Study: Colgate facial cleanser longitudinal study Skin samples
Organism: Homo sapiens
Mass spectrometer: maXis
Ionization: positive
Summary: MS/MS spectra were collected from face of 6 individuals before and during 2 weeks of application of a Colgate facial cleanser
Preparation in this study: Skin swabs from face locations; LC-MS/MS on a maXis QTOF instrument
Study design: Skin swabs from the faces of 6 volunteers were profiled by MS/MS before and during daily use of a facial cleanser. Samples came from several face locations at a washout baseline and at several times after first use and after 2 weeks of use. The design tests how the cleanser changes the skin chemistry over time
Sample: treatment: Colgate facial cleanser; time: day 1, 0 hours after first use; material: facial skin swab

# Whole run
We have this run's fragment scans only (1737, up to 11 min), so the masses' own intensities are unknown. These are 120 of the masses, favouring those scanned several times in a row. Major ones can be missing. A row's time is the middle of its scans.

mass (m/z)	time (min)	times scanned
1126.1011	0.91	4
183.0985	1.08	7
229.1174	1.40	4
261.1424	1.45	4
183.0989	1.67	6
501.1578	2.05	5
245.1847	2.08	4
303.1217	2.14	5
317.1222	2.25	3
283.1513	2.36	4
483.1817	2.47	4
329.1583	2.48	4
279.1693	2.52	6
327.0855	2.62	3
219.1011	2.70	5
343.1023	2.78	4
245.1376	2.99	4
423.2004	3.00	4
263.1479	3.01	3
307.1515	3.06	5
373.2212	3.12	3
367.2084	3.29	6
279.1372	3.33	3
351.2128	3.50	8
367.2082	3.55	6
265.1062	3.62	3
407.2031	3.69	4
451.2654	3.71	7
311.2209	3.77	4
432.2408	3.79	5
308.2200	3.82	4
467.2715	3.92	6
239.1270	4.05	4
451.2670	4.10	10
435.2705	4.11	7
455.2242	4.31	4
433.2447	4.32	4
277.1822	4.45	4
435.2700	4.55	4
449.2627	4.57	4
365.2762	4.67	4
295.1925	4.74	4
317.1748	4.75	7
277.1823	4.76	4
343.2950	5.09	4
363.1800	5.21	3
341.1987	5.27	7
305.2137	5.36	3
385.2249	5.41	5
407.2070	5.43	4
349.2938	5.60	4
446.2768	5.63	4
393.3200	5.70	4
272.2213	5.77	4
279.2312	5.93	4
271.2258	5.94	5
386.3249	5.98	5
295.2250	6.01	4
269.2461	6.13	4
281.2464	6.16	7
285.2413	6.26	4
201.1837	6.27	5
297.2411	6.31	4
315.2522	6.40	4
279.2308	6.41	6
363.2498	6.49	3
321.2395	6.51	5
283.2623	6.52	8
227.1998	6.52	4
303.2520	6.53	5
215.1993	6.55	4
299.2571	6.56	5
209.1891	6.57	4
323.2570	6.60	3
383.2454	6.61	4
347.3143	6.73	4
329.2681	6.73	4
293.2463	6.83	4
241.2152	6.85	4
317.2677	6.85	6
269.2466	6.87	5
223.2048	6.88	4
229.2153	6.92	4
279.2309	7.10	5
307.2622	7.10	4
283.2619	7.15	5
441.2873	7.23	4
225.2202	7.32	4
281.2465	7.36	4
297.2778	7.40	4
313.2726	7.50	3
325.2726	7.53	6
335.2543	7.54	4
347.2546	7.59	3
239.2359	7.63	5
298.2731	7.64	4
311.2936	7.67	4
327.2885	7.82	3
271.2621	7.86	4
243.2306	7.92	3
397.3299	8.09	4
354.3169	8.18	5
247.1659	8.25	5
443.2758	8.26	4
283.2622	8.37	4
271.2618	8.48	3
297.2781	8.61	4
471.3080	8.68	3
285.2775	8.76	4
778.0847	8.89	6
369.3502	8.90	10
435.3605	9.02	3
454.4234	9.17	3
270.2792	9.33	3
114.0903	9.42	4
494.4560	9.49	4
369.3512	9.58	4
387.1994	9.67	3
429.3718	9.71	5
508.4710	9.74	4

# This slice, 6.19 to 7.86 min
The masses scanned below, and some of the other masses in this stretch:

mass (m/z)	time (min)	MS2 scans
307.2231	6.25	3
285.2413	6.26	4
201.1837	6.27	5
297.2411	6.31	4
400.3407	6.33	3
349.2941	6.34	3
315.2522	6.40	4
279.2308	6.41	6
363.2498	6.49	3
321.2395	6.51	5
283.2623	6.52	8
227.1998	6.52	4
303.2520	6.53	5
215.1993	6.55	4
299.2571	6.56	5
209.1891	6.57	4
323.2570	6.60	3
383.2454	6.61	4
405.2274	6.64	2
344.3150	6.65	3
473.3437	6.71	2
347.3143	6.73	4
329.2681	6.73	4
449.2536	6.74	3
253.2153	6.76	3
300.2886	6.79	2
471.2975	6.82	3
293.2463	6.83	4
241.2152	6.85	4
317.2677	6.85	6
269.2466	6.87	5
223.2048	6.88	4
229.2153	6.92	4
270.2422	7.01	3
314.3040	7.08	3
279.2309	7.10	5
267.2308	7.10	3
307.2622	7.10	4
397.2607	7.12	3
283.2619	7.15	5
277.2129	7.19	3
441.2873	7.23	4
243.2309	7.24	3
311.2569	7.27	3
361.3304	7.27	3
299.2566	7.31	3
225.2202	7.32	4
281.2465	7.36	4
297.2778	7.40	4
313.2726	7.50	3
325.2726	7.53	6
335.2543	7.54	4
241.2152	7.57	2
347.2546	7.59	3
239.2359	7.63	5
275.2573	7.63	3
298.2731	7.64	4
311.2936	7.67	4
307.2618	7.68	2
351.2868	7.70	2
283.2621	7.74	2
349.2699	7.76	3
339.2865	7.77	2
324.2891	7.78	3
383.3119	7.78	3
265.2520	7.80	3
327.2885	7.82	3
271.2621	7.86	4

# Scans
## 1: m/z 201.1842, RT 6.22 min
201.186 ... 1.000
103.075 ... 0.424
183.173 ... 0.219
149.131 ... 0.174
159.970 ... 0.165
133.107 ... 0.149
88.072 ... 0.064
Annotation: Composition C12H25O2+; not identified further.
Ranked candidates for C12H24O2 [M+H]+: 5-methylhexyl pentanoate, CCCCC(=O)OCCCCC(C)C (0.14) | Heptyl valerate, CCCCCCCOC(=O)CCCC (0.07) | not listed (0.79)

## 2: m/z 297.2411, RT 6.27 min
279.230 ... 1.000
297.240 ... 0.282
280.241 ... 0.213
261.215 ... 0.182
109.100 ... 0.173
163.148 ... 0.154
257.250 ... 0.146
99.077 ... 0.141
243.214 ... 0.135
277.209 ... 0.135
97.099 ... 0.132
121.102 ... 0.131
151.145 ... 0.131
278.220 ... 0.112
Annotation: Composition C18H33O3+; not identified further. Likely class: Fatty Acyls.

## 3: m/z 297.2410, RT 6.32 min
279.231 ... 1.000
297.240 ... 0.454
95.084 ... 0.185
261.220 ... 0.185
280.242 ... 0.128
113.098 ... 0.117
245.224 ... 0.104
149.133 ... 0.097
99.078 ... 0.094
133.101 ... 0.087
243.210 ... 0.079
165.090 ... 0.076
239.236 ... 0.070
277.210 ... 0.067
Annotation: Composition C18H33O3+; not identified further.

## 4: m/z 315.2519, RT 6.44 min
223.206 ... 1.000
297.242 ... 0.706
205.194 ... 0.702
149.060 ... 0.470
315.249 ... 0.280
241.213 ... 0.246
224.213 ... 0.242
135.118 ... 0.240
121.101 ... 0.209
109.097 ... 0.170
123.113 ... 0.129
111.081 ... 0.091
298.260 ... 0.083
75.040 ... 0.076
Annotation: Likely formula C18H34O4 ([M+H]+, ion C18H35O4+). Likely class: Glycerolipids.

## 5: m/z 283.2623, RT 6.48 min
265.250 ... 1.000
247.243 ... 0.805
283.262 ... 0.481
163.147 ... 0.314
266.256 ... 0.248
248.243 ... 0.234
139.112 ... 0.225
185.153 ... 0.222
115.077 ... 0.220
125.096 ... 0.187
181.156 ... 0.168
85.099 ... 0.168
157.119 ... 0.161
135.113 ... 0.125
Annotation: Composition C18H35O2+; not identified further.

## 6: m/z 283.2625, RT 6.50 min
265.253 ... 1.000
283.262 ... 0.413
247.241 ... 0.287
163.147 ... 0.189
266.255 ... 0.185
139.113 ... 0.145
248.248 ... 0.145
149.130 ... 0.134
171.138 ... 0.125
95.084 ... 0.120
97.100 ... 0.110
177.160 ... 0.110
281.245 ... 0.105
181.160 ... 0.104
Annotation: Composition C18H35O2+; not identified further.

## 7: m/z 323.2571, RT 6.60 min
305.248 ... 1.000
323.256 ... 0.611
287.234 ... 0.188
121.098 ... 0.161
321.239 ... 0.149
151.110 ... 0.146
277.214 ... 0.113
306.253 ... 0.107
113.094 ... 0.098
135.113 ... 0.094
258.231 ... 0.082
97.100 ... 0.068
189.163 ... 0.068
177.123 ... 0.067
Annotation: Composition C20H35O3+; not identified further.

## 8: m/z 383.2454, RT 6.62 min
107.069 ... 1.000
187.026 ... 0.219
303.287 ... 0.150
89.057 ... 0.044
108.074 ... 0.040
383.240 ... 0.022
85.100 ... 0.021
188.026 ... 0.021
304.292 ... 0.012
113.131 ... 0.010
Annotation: Likely 2-(2-tetradecoxyethoxy)ethyl hydrogen sulfate, CCCCCCCCCCCCCCOCCOCCOS(=O)(=O)O or a close isomer (C18H38O6S, [M+H]+). Likely class: Organic sulfuric acids and derivatives.

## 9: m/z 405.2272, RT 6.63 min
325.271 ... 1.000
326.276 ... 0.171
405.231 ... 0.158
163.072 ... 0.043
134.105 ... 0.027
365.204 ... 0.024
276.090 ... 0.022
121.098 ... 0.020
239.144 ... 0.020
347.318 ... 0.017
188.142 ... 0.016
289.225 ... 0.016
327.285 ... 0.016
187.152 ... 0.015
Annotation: Appears at about the same time as scan 8, and together they fit one molecule, C18H38O6S, as [M+H]+ there and [M+Na]+ here. That would make the ion C18H38NaO6S+.
Ranked candidates for C18H38O6S [M+Na]+: 2-(2-tetradecoxyethoxy)ethyl hydrogen sulfate, CCCCCCCCCCCCCCOCCOCCOS(=O)(=O)O (0.43) | not listed (0.57)

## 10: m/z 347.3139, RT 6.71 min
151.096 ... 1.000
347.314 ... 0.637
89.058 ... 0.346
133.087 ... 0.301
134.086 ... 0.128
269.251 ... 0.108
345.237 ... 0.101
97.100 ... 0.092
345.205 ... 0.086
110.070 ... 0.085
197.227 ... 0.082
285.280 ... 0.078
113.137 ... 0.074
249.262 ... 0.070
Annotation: Likely formula C20H42O4 ([M+H]+, ion C20H43O4+). Likely class: Organooxygen compounds.
Ranked candidates for C20H42O4 [M+H]+: 2-[2-(2-tetradecoxyethoxy)ethoxy]ethanol, CCCCCCCCCCCCCCOCCOCCOCCO (0.39) | 2-[2-(2-tetradecan-7-yloxyethoxy)ethoxy]ethanol, CCCCCCCC(CCCCCC)OCCOCCOCCO (0.03) | not listed (0.58)

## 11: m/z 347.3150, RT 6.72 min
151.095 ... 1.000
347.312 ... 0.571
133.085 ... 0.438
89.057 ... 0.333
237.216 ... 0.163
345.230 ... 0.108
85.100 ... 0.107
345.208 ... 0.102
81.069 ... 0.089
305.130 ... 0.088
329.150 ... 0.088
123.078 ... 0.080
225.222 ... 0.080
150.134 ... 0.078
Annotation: Likely formula C20H42O4 ([M+H]+, ion C20H43O4+). Likely class: Organooxygen compounds.
Ranked candidates for C20H42O4 [M+H]+: 2-[2-(2-tetradecoxyethoxy)ethoxy]ethanol, CCCCCCCCCCCCCCOCCOCCOCCO (0.38) | 2-[2-(2-tetradecan-7-yloxyethoxy)ethoxy]ethanol, CCCCCCCC(CCCCCC)OCCOCCOCCO (0.03) | not listed (0.59)

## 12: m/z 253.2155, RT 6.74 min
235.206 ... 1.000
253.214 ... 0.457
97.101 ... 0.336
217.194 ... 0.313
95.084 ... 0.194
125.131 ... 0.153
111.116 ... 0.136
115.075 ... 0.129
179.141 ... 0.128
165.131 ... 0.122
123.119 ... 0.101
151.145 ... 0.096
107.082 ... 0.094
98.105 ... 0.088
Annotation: Composition C16H29O2+; not identified further.

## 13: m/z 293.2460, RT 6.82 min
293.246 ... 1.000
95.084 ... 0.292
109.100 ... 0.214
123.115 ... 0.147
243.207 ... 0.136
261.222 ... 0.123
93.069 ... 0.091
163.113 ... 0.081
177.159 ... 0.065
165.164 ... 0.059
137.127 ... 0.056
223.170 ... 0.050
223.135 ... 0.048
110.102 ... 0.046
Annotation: Composition C19H33O2+; not identified further.

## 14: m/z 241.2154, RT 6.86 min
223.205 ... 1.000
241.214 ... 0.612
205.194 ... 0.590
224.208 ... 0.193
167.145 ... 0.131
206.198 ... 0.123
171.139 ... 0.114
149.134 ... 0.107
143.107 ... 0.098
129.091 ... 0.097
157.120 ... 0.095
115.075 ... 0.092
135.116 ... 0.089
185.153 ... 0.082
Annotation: Likely formula C15H28O2 ([M+H]+, ion C15H29O2+).

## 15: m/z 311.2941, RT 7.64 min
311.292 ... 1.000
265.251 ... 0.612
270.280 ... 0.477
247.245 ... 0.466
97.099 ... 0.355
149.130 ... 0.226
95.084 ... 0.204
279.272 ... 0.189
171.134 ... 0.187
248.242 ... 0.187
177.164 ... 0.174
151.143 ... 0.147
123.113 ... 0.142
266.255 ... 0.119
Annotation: Likely formula C20H38O2 ([M+H]+, ion C20H39O2+). Much of the strong signal is not assigned to this ion.

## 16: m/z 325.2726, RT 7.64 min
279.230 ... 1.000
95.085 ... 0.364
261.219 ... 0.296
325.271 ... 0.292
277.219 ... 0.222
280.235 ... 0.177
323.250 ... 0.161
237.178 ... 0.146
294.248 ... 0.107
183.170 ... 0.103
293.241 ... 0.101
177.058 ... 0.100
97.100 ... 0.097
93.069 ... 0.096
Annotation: Ion formula probably C20H37O3+. Likely class: Fatty Acyls.

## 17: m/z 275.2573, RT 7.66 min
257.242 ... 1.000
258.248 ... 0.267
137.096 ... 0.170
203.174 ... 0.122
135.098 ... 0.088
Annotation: Ion formula probably C16H35O3+. A better scan would help confirm this. Much of the strong signal is not assigned to this ion.

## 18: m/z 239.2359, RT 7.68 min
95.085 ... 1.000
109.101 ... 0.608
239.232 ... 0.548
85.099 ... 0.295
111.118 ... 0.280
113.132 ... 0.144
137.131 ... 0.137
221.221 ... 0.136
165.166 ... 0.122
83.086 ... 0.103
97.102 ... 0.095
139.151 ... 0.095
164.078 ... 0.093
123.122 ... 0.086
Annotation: Formula candidates: C16H31O+, score 0.46. By mass alone: 113.132 C8H17+, 109.101 C8H13+, 97.102 C7H13+, 95.085 C7H11+, 83.086 C6H11+.

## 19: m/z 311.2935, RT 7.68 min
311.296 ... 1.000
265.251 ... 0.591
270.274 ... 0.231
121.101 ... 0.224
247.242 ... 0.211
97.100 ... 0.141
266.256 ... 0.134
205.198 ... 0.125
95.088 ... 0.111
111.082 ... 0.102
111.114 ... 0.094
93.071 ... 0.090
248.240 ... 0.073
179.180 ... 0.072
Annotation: Likely formula C20H38O2 ([M+H]+, ion C20H39O2+). Likely class: Fatty Acyls.

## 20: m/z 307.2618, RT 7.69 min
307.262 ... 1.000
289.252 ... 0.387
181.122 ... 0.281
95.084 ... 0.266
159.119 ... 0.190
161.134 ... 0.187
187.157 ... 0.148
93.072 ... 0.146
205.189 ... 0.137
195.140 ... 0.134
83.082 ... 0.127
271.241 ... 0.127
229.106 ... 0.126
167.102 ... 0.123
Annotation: Likely formula C20H34O2 ([M+H]+, ion C20H35O2+).

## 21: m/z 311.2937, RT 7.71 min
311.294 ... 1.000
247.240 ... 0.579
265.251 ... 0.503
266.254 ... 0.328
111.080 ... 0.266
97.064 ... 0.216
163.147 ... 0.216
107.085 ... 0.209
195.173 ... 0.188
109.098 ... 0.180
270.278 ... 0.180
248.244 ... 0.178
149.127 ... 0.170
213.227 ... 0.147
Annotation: Likely formula C20H38O2 ([M+H]+, ion C20H39O2+).

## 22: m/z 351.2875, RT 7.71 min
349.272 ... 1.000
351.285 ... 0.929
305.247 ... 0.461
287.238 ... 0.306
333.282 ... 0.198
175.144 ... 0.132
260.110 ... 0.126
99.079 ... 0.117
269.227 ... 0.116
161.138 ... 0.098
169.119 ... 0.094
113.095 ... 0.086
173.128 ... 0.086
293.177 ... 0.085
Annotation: Formula candidates: C22H39O3+, score 0.60. Mass differences fit C2H6O to 305.247.

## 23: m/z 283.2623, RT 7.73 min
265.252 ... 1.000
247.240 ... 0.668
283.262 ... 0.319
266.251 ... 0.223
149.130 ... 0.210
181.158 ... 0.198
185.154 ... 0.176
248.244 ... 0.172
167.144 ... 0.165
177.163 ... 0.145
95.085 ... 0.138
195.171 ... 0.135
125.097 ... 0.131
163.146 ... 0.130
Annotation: Likely formula C18H34O2 ([M+H]+, ion C18H35O2+). Likely class: Fatty Acyls.

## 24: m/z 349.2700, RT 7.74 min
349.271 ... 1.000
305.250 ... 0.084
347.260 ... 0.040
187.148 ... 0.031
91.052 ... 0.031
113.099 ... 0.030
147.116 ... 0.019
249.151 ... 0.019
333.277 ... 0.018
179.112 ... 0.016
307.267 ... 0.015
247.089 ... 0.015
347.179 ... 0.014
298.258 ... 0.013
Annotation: Ion formula probably C20H38NaO3+. This ion alone may not settle the call.

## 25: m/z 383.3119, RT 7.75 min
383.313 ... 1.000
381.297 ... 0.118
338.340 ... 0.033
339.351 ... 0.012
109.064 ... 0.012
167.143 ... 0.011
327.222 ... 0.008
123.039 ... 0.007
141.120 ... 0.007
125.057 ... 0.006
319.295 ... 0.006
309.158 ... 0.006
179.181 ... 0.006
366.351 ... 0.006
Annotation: Ion formula probably C23H43O4+. A better scan would help confirm this.

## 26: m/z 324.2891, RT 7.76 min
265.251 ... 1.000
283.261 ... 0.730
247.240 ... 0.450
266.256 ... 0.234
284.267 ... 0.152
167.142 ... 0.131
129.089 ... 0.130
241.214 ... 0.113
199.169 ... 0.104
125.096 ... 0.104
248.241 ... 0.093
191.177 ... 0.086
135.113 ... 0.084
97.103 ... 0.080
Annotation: Ion formula probably C20H38NO2+.

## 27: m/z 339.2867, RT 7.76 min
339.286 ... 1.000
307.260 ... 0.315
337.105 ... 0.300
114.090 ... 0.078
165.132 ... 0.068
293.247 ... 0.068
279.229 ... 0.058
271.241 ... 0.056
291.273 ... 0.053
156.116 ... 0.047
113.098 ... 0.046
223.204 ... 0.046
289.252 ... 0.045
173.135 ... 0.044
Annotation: Ion formula probably C21H39O3+. A better scan would help confirm this.

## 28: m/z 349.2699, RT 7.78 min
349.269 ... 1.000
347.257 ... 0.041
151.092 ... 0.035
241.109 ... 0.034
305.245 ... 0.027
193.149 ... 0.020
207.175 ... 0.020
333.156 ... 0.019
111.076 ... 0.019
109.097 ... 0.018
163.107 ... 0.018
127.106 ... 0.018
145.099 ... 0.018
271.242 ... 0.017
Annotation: By mass alone: 163.107 C6H15N2O3+.

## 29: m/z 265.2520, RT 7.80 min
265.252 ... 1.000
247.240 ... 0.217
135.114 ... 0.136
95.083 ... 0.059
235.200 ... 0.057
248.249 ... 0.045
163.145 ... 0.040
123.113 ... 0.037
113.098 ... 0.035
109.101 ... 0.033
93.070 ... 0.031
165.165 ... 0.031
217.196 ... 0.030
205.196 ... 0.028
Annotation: Elutes with scan 23, and the two masses fit one molecule, C18H34O2, as [M+H]+ there and [M+H-H2O]+ here. So this ion is probably C18H33O+.

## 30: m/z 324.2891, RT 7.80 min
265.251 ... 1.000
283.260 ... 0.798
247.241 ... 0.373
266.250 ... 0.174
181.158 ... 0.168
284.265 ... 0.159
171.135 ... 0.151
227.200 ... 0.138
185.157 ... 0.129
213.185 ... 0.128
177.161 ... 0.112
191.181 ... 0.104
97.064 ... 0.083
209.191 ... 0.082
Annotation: Ion formula probably C20H38NO2+.

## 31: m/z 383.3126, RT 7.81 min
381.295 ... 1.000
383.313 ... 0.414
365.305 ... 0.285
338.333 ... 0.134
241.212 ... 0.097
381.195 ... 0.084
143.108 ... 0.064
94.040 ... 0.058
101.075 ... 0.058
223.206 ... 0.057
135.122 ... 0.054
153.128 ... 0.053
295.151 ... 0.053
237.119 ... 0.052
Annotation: Ion formula probably C23H43O4+. A better scan would help confirm this. Much of the strong signal is not assigned to this ion.

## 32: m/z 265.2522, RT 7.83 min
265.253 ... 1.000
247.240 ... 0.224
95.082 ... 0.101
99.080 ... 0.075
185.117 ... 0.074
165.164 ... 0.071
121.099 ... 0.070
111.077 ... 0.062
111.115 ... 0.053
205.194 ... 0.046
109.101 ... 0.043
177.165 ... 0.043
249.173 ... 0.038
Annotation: Appears at about the same time as scan 23, and together they fit one molecule, C18H34O2, as [M+H]+ there and [M+H-H2O]+ here. The ion is then C18H33O+.

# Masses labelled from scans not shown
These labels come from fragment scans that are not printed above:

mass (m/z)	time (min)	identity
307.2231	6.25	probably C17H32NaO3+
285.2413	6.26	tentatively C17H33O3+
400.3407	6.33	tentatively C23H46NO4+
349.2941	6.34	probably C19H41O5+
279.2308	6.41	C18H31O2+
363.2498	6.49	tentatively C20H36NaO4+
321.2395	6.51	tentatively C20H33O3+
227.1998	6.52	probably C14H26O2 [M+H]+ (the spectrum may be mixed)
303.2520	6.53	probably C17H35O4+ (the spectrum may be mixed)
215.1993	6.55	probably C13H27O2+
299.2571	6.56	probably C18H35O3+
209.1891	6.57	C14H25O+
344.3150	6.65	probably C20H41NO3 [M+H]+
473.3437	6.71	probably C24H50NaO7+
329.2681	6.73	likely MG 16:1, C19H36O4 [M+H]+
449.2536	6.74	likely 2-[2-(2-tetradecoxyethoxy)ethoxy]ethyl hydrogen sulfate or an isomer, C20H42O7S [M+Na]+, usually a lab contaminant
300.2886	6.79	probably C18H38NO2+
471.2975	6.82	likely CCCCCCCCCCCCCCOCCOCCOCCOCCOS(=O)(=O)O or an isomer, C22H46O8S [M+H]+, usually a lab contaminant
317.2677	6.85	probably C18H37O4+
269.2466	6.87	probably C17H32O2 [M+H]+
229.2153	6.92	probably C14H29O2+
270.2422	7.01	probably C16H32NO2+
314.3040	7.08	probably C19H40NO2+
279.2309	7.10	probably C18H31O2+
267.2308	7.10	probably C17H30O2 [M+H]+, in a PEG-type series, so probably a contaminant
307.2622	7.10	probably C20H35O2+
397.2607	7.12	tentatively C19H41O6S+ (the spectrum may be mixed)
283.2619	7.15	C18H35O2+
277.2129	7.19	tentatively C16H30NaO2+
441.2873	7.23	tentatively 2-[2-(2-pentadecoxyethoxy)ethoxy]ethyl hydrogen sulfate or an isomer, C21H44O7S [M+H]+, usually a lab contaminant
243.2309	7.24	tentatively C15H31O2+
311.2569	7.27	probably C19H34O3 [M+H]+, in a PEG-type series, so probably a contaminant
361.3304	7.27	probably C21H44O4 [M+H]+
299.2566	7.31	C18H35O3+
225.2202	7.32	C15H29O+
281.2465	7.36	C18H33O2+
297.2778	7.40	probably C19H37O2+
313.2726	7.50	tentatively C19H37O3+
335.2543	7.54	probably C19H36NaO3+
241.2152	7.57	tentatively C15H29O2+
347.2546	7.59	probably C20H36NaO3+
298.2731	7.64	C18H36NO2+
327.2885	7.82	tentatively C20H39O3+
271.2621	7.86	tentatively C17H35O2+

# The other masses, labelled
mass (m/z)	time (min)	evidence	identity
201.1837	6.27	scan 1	C12H25O2+
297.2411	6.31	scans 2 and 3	C18H33O3+
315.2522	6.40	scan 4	probably C18H34O4 [M+H]+
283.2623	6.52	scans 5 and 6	C18H35O2+
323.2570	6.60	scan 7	C20H35O3+
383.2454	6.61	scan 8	likely 2-(2-tetradecoxyethoxy)ethyl hydrogen sulfate or an isomer, C18H38O6S [M+H]+, usually a lab contaminant
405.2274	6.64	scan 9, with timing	probably [M+Na]+ of the molecule that gives 383.2454 (C18H38O6S), usually a lab contaminant
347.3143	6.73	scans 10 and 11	probably C20H42O4 [M+H]+
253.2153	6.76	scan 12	C16H29O2+
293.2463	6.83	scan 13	C19H33O2+
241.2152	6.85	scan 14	probably C15H28O2 [M+H]+
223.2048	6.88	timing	probably [M+H-H2O]+ of the molecule that gives 241.2152 (C15H28O2)
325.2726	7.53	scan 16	tentatively C20H37O3+
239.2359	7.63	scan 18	no label
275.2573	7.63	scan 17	tentatively C16H35O3+ (the spectrum may be mixed)
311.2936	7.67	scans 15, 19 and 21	probably C20H38O2 [M+H]+ (the spectrum may be mixed)
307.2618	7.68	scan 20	probably C20H34O2 [M+H]+
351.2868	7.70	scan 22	no label
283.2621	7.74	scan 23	probably C18H34O2 [M+H]+
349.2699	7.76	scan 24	tentatively C20H38NaO3+
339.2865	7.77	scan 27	tentatively C21H39O3+
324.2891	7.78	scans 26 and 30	tentatively C20H38NO2+
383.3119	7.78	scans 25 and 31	tentatively C23H43O4+
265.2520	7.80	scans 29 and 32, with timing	probably [M+H-H2O]+ of the molecule that gives 283.2621 (C18H34O2)

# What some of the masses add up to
- At 6.61 min, 2 masses probably come from one molecule, likely 2-(2-tetradecoxyethoxy)ethyl hydrogen sulfate or an isomer (C18H38O6S), usually a lab contaminant: 383.2454 [M+H]+ and 405.2274 [M+Na]+.
- At 6.85 min, 2 masses probably come from one molecule, C15H28O2: 241.2152 [M+H]+ and 223.2048 [M+H-H2O]+.
- At 7.74 min, 2 masses probably come from one molecule, C18H34O2: 283.2621 [M+H]+ and 265.2520 [M+H-H2O]+.